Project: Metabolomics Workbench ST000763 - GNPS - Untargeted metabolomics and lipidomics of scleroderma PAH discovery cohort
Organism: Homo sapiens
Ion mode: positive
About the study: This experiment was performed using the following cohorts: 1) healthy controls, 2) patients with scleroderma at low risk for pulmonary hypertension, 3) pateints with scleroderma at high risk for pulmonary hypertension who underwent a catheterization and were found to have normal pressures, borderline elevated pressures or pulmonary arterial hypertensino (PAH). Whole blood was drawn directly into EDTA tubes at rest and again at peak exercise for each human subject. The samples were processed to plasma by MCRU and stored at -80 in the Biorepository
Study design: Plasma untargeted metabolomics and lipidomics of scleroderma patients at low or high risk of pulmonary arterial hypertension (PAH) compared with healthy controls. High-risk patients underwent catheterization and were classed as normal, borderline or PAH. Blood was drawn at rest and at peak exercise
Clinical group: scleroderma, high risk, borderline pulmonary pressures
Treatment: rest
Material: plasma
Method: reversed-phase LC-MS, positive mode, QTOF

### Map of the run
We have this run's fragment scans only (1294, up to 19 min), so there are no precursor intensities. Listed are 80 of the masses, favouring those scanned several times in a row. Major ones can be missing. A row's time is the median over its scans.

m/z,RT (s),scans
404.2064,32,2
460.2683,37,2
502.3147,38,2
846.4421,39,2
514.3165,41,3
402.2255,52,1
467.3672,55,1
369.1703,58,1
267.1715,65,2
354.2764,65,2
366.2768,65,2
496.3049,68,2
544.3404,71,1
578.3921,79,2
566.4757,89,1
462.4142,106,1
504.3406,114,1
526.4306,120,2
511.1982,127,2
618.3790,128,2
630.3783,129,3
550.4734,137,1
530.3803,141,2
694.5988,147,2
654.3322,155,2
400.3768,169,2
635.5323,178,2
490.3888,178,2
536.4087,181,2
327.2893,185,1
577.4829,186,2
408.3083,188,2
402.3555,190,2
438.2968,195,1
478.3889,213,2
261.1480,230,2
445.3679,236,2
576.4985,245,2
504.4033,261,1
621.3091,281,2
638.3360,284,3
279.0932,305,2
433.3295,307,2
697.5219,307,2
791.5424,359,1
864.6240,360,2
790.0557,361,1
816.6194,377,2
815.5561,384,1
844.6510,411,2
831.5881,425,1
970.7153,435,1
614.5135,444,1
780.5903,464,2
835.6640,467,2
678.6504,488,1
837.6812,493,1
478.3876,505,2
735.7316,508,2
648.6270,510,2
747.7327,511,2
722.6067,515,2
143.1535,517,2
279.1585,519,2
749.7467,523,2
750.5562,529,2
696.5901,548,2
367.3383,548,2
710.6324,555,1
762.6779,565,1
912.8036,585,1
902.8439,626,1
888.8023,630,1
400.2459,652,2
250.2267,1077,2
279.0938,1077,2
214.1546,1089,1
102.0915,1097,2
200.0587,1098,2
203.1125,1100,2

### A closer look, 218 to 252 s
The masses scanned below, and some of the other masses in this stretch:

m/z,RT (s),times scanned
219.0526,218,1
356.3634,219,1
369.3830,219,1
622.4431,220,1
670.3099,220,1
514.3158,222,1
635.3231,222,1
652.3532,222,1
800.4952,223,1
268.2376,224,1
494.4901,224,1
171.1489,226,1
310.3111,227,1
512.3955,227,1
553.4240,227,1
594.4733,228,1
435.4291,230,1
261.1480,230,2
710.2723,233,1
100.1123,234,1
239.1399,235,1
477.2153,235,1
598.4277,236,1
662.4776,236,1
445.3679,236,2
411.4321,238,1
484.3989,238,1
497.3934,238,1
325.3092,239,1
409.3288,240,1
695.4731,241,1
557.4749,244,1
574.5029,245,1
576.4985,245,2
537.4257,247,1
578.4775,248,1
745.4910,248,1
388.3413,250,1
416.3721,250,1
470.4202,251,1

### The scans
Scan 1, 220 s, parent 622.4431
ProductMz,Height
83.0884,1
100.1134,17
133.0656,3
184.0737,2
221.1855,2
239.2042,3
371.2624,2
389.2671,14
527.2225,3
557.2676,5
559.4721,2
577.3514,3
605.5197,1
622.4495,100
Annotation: The ion is C32H65NO8P+. This scan alone may not settle the call.

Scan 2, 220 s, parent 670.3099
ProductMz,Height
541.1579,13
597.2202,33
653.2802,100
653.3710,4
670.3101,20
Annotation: Formula candidates: C32H48NO14+, score 0.35; C36H45N3NaO8+, score 0.08.

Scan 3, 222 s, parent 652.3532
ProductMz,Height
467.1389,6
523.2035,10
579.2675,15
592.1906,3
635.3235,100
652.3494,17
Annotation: Best ion formula, uncertain: C34H56NO7P2+.
Peaks: m/z 467.1389 C22H29O7P2+ loss of C12H27N; m/z 523.2035 C26H37O7P2+ loss of C8H19N; m/z 579.2675 C30H45O7P2+ loss of C4H11N; m/z 635.3235 C34H53O7P2+ loss of NH3; m/z 652.3494 C34H56NO7P2+ (precursor)

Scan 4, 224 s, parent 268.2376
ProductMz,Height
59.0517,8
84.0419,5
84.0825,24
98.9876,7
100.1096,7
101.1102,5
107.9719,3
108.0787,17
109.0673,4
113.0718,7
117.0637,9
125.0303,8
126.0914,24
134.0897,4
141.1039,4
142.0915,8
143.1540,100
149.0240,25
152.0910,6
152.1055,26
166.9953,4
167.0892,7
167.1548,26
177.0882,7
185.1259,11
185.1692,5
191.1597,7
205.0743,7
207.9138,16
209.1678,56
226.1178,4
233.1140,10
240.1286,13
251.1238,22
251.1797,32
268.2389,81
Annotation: Small ions: 167.1548 C10H19N2+, 143.1540 C8H19N2+, 113.0718 C5H9N2O+.

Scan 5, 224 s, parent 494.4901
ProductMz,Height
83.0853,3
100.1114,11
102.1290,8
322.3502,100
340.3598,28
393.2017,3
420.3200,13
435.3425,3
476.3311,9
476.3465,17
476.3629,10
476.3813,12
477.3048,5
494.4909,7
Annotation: Best ion formula, uncertain: C32H64NO2+. This scan alone may not settle the call.

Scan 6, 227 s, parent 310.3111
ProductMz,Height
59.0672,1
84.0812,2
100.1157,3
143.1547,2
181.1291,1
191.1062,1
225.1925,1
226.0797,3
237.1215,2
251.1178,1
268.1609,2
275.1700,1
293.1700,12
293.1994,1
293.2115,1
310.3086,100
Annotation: Small ions: 84.0812 C5H10N+.

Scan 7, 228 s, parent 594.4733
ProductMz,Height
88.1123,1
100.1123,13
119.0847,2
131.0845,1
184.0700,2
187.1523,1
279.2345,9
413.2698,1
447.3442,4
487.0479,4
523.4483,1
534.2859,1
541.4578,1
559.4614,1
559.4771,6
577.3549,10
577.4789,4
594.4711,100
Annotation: Small ions: 100.1123 C6H14N+, 88.1123 C5H14N+.

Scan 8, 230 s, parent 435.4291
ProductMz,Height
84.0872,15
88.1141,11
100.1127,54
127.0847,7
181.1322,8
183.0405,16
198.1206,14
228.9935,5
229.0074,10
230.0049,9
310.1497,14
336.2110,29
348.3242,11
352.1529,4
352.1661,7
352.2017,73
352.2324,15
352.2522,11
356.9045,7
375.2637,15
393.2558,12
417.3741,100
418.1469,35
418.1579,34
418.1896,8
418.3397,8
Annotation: Best ion formula, uncertain: C28H55N2O+. This scan alone may not settle the call.

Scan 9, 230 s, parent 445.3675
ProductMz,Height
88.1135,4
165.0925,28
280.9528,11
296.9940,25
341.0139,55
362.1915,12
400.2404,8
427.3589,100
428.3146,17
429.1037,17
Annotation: Best ion formula, uncertain: C29H49O3+.

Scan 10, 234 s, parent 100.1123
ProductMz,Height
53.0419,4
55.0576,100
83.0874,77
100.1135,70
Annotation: The ion is C6H14N+.

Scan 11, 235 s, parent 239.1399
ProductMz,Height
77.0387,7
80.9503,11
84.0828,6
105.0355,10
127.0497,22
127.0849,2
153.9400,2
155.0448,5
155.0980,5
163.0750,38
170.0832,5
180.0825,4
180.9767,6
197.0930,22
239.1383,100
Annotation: Precursor loses C3H6 to 197.0930. Small ions: 155.0448 C6H7N2O3+, 127.0497 C5H7N2O2+, 77.0387 C6H5+. Formula candidates: C12H19N2O3+, score 0.24.

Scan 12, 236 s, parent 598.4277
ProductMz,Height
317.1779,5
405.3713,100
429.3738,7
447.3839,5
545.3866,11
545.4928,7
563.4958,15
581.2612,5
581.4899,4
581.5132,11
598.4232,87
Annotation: Formula candidates: C40H56NO3+, score 0.08.

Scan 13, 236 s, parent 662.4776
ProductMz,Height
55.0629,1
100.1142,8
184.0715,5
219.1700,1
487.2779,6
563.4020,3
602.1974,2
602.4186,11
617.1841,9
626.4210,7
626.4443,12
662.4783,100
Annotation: Best ion formula, uncertain: C35H69NO8P+.

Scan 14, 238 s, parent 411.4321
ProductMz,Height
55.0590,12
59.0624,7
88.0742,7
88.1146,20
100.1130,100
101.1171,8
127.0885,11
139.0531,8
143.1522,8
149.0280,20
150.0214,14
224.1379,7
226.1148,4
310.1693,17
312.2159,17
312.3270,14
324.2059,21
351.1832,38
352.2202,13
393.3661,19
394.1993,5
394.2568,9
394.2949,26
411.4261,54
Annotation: The ion is C26H55N2O+. This scan alone may not settle the call.

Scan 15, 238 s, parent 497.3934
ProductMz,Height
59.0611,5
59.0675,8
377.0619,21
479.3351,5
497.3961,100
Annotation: Best ion formula, uncertain: C28H53N2O5+. Another ion of the same compound would help confirm this.

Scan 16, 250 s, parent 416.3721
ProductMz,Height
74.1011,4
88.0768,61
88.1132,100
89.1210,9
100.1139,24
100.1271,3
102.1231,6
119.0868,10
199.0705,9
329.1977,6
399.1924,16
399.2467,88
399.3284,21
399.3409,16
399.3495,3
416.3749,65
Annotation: The ion is C24H50NO4+.
Peaks: m/z 88.0768 C4H10NO+; m/z 88.1132 C5H14N+; m/z 119.0868 C9H11+; m/z 416.3749 C24H50NO4+ (precursor)

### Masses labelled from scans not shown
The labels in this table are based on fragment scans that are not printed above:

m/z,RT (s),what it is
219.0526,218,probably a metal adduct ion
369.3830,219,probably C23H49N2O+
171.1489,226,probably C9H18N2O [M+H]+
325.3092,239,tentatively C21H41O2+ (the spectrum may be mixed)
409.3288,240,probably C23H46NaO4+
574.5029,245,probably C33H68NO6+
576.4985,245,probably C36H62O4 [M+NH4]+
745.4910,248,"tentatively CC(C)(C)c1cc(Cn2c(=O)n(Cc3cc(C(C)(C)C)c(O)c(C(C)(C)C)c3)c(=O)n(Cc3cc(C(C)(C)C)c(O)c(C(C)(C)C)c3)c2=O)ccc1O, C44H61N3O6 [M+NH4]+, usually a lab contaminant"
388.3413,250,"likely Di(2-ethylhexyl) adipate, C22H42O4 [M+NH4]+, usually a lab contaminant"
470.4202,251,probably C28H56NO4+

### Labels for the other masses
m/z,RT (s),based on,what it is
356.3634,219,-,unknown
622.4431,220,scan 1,probably C32H65NO8P+
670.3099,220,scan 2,unknown
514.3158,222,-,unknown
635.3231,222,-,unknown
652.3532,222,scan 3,tentatively C34H56NO7P2+
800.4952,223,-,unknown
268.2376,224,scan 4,unknown
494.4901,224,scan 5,tentatively C32H64NO2+
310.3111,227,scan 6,unknown
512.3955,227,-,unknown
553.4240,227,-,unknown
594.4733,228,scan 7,unknown
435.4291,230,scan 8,tentatively C28H55N2O+
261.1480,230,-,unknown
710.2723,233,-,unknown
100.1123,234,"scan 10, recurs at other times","probably C6H14N+ (perhaps background, or a peak's tail)"
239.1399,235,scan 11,unknown
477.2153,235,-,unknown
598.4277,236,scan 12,unknown
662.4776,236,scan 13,tentatively C35H69NO8P+
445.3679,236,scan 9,tentatively C29H49O3+
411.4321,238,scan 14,probably C26H55N2O+
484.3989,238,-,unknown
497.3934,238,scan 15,tentatively C28H53N2O5+
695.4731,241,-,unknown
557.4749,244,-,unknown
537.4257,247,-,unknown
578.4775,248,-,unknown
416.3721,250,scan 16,C24H50NO4+